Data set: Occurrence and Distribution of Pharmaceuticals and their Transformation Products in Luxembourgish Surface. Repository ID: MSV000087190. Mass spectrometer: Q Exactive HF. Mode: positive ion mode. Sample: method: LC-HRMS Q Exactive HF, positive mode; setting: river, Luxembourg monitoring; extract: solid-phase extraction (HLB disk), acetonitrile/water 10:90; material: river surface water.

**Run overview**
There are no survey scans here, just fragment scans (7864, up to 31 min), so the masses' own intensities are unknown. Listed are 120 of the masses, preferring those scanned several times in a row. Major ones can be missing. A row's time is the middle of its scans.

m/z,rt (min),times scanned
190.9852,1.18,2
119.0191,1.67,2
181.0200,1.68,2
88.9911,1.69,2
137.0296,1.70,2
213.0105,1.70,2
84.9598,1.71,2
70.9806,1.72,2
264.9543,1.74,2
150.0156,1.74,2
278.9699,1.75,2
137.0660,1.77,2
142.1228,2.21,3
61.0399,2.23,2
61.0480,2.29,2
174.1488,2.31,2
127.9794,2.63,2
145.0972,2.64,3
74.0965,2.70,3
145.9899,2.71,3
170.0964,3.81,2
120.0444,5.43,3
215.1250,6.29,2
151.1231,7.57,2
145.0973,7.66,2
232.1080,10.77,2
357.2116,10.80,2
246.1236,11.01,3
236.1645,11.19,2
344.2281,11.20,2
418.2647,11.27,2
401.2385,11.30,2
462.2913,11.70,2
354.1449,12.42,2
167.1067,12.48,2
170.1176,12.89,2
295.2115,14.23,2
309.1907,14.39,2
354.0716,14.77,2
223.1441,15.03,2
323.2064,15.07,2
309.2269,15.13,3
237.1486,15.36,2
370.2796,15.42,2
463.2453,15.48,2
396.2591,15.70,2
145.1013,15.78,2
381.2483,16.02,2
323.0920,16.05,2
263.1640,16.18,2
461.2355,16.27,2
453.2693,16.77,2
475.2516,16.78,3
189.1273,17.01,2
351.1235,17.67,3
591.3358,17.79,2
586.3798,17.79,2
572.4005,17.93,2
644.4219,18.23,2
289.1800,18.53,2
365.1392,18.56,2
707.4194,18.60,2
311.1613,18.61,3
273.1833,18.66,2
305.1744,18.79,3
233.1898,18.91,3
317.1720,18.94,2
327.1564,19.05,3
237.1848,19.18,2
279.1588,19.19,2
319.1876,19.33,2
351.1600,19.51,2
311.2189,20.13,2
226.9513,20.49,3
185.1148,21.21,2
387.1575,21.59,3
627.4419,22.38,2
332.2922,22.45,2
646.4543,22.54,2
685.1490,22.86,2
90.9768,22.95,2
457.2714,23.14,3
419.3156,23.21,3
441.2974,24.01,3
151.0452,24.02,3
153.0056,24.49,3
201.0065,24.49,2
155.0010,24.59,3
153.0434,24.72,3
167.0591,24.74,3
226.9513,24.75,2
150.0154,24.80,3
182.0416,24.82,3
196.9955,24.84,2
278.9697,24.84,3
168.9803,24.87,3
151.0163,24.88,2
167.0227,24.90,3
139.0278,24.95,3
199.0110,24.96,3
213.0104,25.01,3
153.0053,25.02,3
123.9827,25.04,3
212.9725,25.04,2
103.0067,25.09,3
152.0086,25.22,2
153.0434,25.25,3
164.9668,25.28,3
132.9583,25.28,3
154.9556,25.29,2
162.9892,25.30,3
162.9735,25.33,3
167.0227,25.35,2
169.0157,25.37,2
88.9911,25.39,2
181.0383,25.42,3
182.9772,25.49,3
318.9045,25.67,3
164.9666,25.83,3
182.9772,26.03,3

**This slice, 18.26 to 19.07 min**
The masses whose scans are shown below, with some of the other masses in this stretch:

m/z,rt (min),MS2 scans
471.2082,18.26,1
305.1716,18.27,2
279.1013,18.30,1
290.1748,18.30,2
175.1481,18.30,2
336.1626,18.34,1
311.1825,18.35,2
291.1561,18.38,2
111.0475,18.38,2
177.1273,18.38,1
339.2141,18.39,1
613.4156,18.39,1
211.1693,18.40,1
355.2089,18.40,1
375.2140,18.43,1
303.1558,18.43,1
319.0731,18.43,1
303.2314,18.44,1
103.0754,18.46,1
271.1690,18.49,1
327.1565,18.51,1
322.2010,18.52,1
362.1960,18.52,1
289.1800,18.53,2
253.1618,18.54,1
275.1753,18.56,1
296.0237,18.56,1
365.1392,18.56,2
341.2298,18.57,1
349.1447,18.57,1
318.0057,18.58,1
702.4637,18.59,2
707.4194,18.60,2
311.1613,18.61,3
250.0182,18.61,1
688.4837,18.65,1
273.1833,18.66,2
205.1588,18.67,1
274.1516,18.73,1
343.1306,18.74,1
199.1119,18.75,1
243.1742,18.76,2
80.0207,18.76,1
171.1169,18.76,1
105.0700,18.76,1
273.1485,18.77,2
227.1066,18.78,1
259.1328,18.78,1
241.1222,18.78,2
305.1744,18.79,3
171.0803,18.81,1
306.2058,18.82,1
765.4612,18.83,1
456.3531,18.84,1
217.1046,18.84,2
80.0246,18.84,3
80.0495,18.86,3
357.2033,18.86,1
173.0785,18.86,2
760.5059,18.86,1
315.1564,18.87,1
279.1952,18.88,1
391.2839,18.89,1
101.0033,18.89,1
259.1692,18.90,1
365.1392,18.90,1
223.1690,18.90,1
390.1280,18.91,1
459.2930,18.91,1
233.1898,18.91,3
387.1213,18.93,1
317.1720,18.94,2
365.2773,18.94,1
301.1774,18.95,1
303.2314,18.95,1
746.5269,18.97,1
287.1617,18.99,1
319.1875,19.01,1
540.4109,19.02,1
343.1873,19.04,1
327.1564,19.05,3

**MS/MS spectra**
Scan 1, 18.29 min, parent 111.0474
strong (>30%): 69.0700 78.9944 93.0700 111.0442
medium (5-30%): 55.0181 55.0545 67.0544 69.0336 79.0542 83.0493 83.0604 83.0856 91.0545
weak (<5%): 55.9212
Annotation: No annotation.

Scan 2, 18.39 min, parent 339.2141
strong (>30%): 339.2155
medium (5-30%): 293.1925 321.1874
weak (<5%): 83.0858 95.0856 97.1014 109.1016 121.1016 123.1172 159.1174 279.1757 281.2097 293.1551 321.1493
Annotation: Low-mass fragments fit 159.1174 C12H15+, 123.1172 C9H15+, 121.1016 C9H13+, 109.1016 C8H13+, 97.1014 C7H13+, 95.0856 C7H11+, 83.0858 C6H11+.

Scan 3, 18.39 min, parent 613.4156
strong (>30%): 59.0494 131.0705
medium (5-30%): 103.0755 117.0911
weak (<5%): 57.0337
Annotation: Best ion formula, uncertain: C30H61O12+. Another ion of the same compound would help confirm this. (p = 0.84).
Assigned peaks: m/z 131.0705 C6H11O3+ | m/z 117.0911 C6H13O2+ | m/z 103.0755 C5H11O2+ | m/z 59.0494 C3H7O+ | m/z 57.0337 C3H5O+

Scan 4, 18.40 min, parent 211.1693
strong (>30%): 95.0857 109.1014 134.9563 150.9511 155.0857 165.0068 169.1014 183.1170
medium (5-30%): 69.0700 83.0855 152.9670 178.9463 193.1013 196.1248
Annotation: Best ion formula, uncertain: C13H23O2+.

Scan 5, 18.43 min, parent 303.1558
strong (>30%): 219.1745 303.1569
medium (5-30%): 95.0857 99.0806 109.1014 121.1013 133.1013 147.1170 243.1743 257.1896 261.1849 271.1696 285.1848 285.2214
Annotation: Best ion formula, uncertain: C16H24NaO4+. Another ion of the same compound would help confirm this. (p = 0.73).
Assigned peaks: m/z 303.1569 C16H24NaO4+ (precursor) | m/z 219.1745 C15H23O+ | m/z 147.1170 C11H15+ | m/z 133.1013 C10H13+ | m/z 121.1013 C9H13+ | m/z 109.1014 C8H13+ | m/z 99.0806 C6H11O+ | m/z 95.0857 C7H11+

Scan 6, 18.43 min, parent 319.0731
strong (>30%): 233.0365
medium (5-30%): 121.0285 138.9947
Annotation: Fenofibric acid, CC(C)(Oc1ccc(C(=O)c2ccc(Cl)cc2)cc1)C(=O)O; C17H15ClO4, [M+H]+. No standard was run. (p = 0.95). Likely class: Benzene and substituted derivatives.
Assigned peaks: m/z 233.0365 C13H10ClO2+ (piece *Oc1ccc(C(=O)c2ccc(Cl)cc2)cc1) | m/z 138.9947 C7H4ClO+ (piece *C(=O)c1ccc(Cl)cc1) | m/z 121.0285 C7H5O2+
Candidates for C17H15ClO4 [M+H]+, with the chance of each: Fenofibric acid, CC(C)(Oc1ccc(C(=O)c2ccc(Cl)cc2)cc1)C(=O)O, p=0.95 | not listed, p=0.05

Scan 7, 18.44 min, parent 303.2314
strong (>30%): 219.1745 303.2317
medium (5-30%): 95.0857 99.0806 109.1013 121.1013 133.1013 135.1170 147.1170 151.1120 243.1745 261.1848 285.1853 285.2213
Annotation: Composition C20H31O2+; not identified further. (p = 1.00).
Assigned peaks: m/z 303.2317 C20H31O2+ (precursor) | m/z 285.2213 C20H29O+ | m/z 261.1848 C17H25O2+ | m/z 243.1745 C17H23O+ | m/z 219.1745 C15H23O+ | m/z 151.1120 C10H15O+ | m/z 147.1170 C11H15+ | m/z 135.1170 C10H15+ | m/z 133.1013 C10H13+ | m/z 121.1013 C9H13+ | m/z 109.1013 C8H13+ | m/z 99.0806 C6H11O+ | m/z 95.0857 C7H11+

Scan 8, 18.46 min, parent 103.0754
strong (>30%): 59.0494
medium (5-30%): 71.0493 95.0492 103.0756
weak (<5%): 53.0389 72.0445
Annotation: Composition C5H11O2+; not identified further. (p = 1.00).
Assigned peaks: m/z 103.0756 C5H11O2+ (precursor) | m/z 71.0493 C4H7O+ | m/z 59.0494 C3H7O+ | m/z 53.0389 C4H5+
Candidates, with the chance of each: 2-(2-Methoxyethoxy)ethanol, COCCOCCO as [M+H-H2O]+, p=0.06 | 2,4-Dimethyl-1,3-dioxolane, CC1COC(C)O1 as [M+H]+, p=0.05 | not listed, p=0.89

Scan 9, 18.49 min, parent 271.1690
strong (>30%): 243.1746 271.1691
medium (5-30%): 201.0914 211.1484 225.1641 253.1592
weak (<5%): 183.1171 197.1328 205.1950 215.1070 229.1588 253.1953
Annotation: Composition C18H23O2+; not identified further. (p = 0.99).
Assigned peaks: m/z 271.1691 C18H23O2+ (precursor) | m/z 253.1592 C18H21O+ | m/z 243.1746 C17H23O+ | m/z 229.1588 C16H21O+ | m/z 225.1641 C17H21+ | m/z 215.1070 C14H15O2+ | m/z 211.1484 C16H19+ | m/z 201.0914 C13H13O2+ | m/z 197.1328 C15H17+ | m/z 183.1171 C14H15+

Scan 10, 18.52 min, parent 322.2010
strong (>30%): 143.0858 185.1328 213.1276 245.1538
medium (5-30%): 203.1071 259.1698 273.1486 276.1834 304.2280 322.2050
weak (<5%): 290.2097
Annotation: C18H28NO4+; most likely C18H24O4 as [M+NH4]+. No structure assigned. (p = 0.98).
Assigned peaks: m/z 322.2050 C18H28NO4+ (precursor) | m/z 273.1486 C17H21O3+ | m/z 259.1698 C17H23O2+ | m/z 245.1538 C16H21O2+ | m/z 213.1276 C15H17O+ | m/z 203.1071 C13H15O2+ | m/z 185.1328 C14H17+ | m/z 143.0858 C11H11+

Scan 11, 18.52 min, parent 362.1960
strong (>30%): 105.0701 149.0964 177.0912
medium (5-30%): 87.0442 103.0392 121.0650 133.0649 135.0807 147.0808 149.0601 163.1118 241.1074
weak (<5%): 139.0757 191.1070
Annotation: Composition C20H28NO5+; not identified further. (p = 0.99).
Assigned peaks: m/z 241.1074 C12H17O5+ | m/z 191.1070 C12H15O2+ | m/z 177.0912 C11H13O2+ | m/z 163.1118 C11H15O+ | m/z 149.0964 C10H13O+ | m/z 149.0601 C9H9O2+ | m/z 147.0808 C10H11O+ | m/z 139.0757 C8H11O2+ | m/z 135.0807 C9H11O+ | m/z 133.0649 C9H9O+ | m/z 121.0650 C8H9O+ | m/z 105.0701 C8H9+ | m/z 103.0392 C4H7O3+ | m/z 87.0442 C4H7O2+

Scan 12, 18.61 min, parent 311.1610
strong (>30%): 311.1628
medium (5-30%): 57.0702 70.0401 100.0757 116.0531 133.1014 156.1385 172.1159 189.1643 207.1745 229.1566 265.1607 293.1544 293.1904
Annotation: Composition C18H24NaO3+; not identified further. Another ion of the same compound would help confirm this. (p = 0.93).
Assigned peaks: m/z 311.1628 C18H24NaO3+ (precursor) | m/z 229.1566 C14H22NaO+ | m/z 207.1745 C14H23O+ | m/z 189.1643 C14H21+ | m/z 133.1014 C10H13+ | m/z 57.0702 C4H9+

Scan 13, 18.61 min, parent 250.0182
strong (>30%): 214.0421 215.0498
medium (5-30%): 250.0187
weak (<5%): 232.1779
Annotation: Best ion formula, uncertain: C13H10Cl2N+. (p = 0.83).
Assigned peaks: m/z 250.0187 C13H10Cl2N+ (precursor) | m/z 215.0498 C13H10ClN+• | m/z 214.0421 C13H9ClN+
Candidates, with the chance of each: [2-(2,6-dichloroanilino)phenyl]methanol, OCc1ccccc1Nc1c(Cl)cccc1Cl as [M+H-H2O]+, p=0.13 | 2,7-dichloro-9H-fluoren-4-amine, Nc1cc(Cl)cc2c1-c1ccc(Cl)cc1C2 as [M+H]+, p=0.03 | not listed, p=0.84

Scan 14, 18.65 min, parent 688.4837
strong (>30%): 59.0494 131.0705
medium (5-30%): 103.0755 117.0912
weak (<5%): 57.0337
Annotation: C33H70NO13+; most likely C33H66O13 as [M+NH4]+. No structure assigned. (p = 0.96). Likely class: Organooxygen compounds.
Assigned peaks: m/z 131.0705 C6H11O3+ | m/z 117.0912 C6H13O2+ | m/z 103.0755 C5H11O2+ | m/z 59.0494 C3H7O+ | m/z 57.0337 C3H5O+
Candidates for C33H66O13 [M+NH4]+, with the chance of each: CC(O)COC(C)COC(C)COC(C)COC(C)COC(C)COC(C)COC(C)COC(C)COC(C)COC(C)C(=O)O (in silico), p=0.10 | CC(O)COC(C)COC(C)COC(C)COC(C)COC(C)COC(C)COC(C)COC(C)COC(C)COCCC(=O)O, p=0.08 | not listed, p=0.82

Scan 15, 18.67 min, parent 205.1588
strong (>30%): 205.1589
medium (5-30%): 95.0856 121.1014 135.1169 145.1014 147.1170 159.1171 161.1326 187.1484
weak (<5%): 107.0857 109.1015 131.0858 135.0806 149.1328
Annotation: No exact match. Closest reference: 5-hydroxyculmorin, CC1(C)C(O)CCC2(C)C3C(O)CC2(C)C(O)C31 ([M+H-2H2O]+ 219.1743), shifted by -14.0157 (-CH2). Ion formula C14H21O+. The link is tentative.
Assigned peaks: m/z 205.1589 C14H21O+ (precursor) | m/z 187.1484 C14H19+ | m/z 161.1326 C12H17+ | m/z 159.1171 C12H15+ | m/z 149.1328 C11H17+ | m/z 147.1170 C11H15+ | m/z 145.1014 C11H13+ | m/z 135.1169 C10H15+ | m/z 135.0806 C9H11O+ | m/z 131.0858 C10H11+ | m/z 121.1014 C9H13+ | m/z 109.1015 C8H13+ | m/z 107.0857 C8H11+ | m/z 95.0856 C7H11+

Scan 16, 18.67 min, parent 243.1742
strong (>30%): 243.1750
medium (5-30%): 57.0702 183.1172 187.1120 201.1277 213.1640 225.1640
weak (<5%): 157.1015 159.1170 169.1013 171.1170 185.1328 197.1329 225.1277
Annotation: Composition C17H23O+; not identified further. (p = 1.00).
Assigned peaks: m/z 243.1750 C17H23O+ (precursor) | m/z 225.1640 C17H21+ | m/z 213.1640 C16H21+ | m/z 201.1277 C14H17O+ | m/z 197.1329 C15H17+ | m/z 187.1120 C13H15O+ | m/z 185.1328 C14H17+ | m/z 183.1172 C14H15+ | m/z 171.1170 C13H15+ | m/z 169.1013 C13H13+ | m/z 159.1170 C12H15+ | m/z 157.1015 C12H13+ | m/z 57.0702 C4H9+

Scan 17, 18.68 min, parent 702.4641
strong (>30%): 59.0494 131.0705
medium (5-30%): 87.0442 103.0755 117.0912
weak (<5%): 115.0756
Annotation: C33H68NO14+; most likely C33H64O14 as [M+NH4]+. No structure assigned. (p = 0.91). Likely class: Carboxylic acids and derivatives.
Assigned peaks: m/z 131.0705 C6H11O3+ | m/z 117.0912 C6H13O2+ | m/z 115.0756 C6H11O2+ | m/z 103.0755 C5H11O2+ | m/z 87.0442 C4H7O2+ | m/z 59.0494 C3H7O+

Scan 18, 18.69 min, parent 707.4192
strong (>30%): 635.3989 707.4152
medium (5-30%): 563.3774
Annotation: Appears at about the same time as scan 17, and the two masses fit one molecule, C33H64O14, as [M+NH4]+ there and [M+Na]+ here. From this scan alone: Ranked ion formulas (unconfirmed): C33H64NaO14+, score 0.23.

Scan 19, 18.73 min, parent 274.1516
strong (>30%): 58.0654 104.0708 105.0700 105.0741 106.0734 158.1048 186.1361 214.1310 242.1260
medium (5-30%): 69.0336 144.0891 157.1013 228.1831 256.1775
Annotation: Composition C17H21O3+; not identified further. The selected precursor is its M+1 isotope peak.

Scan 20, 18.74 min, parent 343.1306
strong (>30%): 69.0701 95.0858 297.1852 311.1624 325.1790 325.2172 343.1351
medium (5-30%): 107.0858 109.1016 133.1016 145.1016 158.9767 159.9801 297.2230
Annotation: Best ion formula, uncertain: C18H24KO4+. Another ion of the same compound would help confirm this.

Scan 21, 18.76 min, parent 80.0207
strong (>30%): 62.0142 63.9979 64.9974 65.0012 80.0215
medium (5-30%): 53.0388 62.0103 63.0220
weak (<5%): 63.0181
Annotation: Losses from the precursor: H2O to 62.0103.

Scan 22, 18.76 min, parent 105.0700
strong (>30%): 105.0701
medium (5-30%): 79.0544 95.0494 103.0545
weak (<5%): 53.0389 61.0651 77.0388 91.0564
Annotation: Composition C8H9+; not identified further.

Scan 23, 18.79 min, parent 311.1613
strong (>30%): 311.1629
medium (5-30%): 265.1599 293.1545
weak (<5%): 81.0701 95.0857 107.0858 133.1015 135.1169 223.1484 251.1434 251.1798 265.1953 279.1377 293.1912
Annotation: Composition C18H24NaO3+; not identified further. Another ion of the same compound would help confirm this. (p = 0.95).
Assigned peaks: m/z 311.1629 C18H24NaO3+ (precursor) | m/z 251.1434 C18H19O+ | m/z 223.1484 C17H19+ | m/z 135.1169 C10H15+ | m/z 133.1015 C10H13+ | m/z 107.0858 C8H11+ | m/z 95.0857 C7H11+ | m/z 81.0701 C6H9+

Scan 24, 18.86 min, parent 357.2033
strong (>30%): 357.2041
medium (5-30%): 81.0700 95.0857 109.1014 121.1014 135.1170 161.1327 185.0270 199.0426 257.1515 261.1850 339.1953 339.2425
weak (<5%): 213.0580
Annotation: Best ion formula, uncertain: C20H30NaO4+. (p = 0.57).
Assigned peaks: m/z 357.2041 C20H30NaO4+ (precursor) | m/z 261.1850 C17H25O2+ | m/z 257.1515 C15H22NaO2+ | m/z 161.1327 C12H17+ | m/z 135.1170 C10H15+ | m/z 121.1014 C9H13+ | m/z 109.1014 C8H13+ | m/z 95.0857 C7H11+ | m/z 81.0700 C6H9+

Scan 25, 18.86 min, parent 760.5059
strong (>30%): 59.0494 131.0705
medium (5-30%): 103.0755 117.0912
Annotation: Low-mass fragments fit 131.0705 C6H11O3+, 117.0912 C6H13O2+, 103.0755 C5H11O2+, 59.0494 C3H7O+.

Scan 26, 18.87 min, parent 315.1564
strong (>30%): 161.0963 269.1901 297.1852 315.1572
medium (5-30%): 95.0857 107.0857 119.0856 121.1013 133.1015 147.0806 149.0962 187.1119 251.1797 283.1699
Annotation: Best ion formula, uncertain: C17H24NaO4+. A better scan would help confirm this. (p = 0.77).
Assigned peaks: m/z 315.1572 C17H24NaO4+ (precursor) | m/z 187.1119 C13H15O+ | m/z 161.0963 C11H13O+ | m/z 149.0962 C10H13O+ | m/z 147.0806 C10H11O+ | m/z 133.1015 C10H13+ | m/z 121.1013 C9H13+ | m/z 119.0856 C9H11+ | m/z 107.0857 C8H11+ | m/z 95.0857 C7H11+

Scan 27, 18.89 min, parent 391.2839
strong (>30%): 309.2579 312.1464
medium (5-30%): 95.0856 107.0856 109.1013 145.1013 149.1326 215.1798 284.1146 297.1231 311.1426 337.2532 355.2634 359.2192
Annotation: Composition C24H39O4+; not identified further.

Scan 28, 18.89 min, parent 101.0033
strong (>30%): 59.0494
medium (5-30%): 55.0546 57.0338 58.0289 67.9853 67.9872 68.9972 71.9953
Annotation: Composition C2H6NaOS+; not identified further. Another ion of the same compound would help confirm this.

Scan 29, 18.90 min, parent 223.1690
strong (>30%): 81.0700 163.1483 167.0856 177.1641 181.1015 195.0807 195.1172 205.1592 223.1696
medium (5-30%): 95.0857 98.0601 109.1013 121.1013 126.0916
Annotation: C14H23O2+; most likely C14H22O2 as [M+H]+. No structure assigned. (p = 0.86).
Assigned peaks: m/z 223.1696 C14H23O2+ (precursor) | m/z 205.1592 C14H21O+ | m/z 177.1641 C13H21+ | m/z 163.1483 C12H19+ | m/z 121.1013 C9H13+ | m/z 109.1013 C8H13+ | m/z 95.0857 C7H11+ | m/z 81.0700 C6H9+

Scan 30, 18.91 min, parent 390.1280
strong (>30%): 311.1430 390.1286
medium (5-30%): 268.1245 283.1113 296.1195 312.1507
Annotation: C19H21FN3O3S+; most likely C19H20FN3O3S as [M+H]+. No structure assigned. (p = 0.71).
Assigned peaks: m/z 390.1286 C19H21FN3O3S+ (precursor) | m/z 312.1507 C18H19FN3O+ | m/z 311.1430 C18H18FN3O+• | m/z 296.1195 C17H15FN3O+ | m/z 283.1113 C13H19N2O3S+ | m/z 268.1245 C16H15FN3+
Candidates for C19H20FN3O3S [M+H]+, with the chance of each: Cc1cc(F)ccc1-c1cc(NS(C)(=O)=O)nc2c(C(C)C)c(=O)[nH]cc12, p=0.27 | not listed, p=0.73

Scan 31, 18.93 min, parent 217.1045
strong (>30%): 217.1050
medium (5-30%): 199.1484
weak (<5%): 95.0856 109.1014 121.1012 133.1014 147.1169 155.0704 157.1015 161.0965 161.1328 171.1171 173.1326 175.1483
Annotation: Low-mass fragments fit 171.1171 C13H15+, 157.1015 C12H13+, 133.1014 C10H13+.

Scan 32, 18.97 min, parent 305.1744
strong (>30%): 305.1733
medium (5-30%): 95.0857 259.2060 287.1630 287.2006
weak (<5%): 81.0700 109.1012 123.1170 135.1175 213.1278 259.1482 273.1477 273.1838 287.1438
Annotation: Losses from the precursor: CH4O to 273.1477. Low-mass fragments fit 135.1175 C10H15+, 123.1170 C9H15+, 109.1012 C8H13+, 95.0857 C7H11+, 81.0700 C6H9+.

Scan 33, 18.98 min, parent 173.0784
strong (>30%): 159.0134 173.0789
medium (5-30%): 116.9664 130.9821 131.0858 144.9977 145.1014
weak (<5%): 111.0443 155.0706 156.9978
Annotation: Best ion formula, uncertain: C6H14NaO4+. Another ion of the same compound would help confirm this.

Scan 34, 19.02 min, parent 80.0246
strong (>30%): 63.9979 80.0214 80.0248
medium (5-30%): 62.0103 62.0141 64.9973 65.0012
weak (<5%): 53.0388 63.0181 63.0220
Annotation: Composition C2H7OS+; not identified further. The selected precursor is its M+1 isotope peak.

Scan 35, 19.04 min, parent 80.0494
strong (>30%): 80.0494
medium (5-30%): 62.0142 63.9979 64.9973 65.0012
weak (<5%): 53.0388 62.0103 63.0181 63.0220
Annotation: Best ion formula, uncertain: C5H6N+.

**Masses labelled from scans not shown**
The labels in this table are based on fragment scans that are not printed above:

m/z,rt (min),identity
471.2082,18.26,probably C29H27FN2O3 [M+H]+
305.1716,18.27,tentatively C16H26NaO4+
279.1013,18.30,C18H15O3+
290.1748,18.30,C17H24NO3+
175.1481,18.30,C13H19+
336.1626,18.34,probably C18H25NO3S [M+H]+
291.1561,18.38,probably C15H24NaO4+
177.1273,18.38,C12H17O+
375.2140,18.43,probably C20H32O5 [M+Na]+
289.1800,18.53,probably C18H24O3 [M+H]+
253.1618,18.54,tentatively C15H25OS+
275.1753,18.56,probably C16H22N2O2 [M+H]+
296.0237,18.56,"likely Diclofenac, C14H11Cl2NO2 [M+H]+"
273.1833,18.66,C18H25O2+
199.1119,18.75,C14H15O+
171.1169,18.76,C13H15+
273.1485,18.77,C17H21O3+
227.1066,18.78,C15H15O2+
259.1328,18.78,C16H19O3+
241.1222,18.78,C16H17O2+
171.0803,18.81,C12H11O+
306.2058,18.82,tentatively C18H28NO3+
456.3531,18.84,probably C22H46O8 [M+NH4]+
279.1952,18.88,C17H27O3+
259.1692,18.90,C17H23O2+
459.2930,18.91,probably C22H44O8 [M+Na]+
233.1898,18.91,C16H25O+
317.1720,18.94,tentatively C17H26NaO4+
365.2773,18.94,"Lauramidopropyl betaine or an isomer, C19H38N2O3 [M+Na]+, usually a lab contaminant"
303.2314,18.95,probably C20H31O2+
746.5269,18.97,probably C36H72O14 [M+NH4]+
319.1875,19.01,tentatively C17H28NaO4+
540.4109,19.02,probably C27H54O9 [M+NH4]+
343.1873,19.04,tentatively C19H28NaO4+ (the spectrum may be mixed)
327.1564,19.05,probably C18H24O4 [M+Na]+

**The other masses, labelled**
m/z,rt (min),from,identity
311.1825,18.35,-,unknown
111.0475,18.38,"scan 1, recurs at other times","unknown (perhaps background, or a peak's tail)"
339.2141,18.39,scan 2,unknown
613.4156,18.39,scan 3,tentatively C30H61O12+
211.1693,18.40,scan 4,tentatively C13H23O2+
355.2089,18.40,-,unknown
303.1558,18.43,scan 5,tentatively C16H24NaO4+
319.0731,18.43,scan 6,"Fenofibric acid, C17H15ClO4 [M+H]+"
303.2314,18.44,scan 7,C20H31O2+
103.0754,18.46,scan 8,C5H11O2+
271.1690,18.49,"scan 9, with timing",probably [M+H-H2O]+ of the molecule that gives 289.1800 (C18H24O3)
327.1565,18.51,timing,probably [M+Na]+ of the molecule that gives 322.2010 (C18H24O4)
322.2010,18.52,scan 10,probably C18H24O4 [M+NH4]+
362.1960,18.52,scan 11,C20H28NO5+
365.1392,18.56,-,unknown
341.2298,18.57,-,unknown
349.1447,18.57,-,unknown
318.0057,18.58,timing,probably [M+Na]+ of the molecule that gives 296.0237 (likely Diclofenac)
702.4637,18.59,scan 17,probably C33H64O14 [M+NH4]+
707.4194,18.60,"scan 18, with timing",probably [M+Na]+ of the molecule that gives 702.4637 (C33H64O14)
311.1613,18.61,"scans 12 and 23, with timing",probably [M+Na]+ of the molecule that gives 289.1800 (C18H24O3)
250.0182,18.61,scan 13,tentatively C13H10Cl2N+
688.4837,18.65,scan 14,probably C33H66O13 [M+NH4]+
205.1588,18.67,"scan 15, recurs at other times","C14H21O+ (perhaps background, or a peak's tail)"
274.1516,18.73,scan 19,perhaps an isotope peak of C17H21O3+
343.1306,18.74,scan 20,tentatively C18H24KO4+
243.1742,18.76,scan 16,C17H23O+
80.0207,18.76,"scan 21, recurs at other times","unknown (perhaps background, or a peak's tail)"
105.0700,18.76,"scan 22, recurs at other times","probably C8H9+ (perhaps background, or a peak's tail)"
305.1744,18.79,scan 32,unknown
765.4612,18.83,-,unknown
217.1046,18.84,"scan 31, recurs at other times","unknown (perhaps background, or a peak's tail)"
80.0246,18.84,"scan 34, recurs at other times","perhaps an isotope peak of C2H7OS+ (perhaps background, or a peak's tail)"
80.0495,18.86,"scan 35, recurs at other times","tentatively C5H6N+ (perhaps background, or a peak's tail)"
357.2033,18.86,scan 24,tentatively C20H30NaO4+
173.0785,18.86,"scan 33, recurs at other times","tentatively C6H14NaO4+ (perhaps background, or a peak's tail)"
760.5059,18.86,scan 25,unknown
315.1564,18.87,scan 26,tentatively C17H24NaO4+
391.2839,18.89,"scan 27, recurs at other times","probably C24H39O4+ (perhaps background, or a peak's tail)"
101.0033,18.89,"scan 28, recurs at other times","probably C2H6NaOS+ (perhaps background, or a peak's tail)"
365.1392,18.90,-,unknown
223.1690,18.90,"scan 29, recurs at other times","probably C14H22O2 [M+H]+ (perhaps background, or a peak's tail)"
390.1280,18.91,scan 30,probably C19H20FN3O3S [M+H]+
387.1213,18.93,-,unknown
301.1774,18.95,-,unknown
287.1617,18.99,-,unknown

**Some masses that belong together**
- At 18.52 min, 2 masses probably come from one molecule, C18H24O4: 322.2010 [M+NH4]+ and 327.1565 [M+Na]+.
- At 18.53 min, 3 masses probably come from one molecule, C18H24O3: 289.1800 [M+H]+, 311.1613 [M+Na]+ and 271.1690 [M+H-H2O]+.
- At 18.56 min, 2 masses probably come from one molecule, likely Diclofenac (C14H11Cl2NO2): 296.0237 [M+H]+ and 318.0057 [M+Na]+.
- At 18.59 min, 2 masses probably come from one molecule, C33H64O14: 702.4637 [M+NH4]+ and 707.4194 [M+Na]+.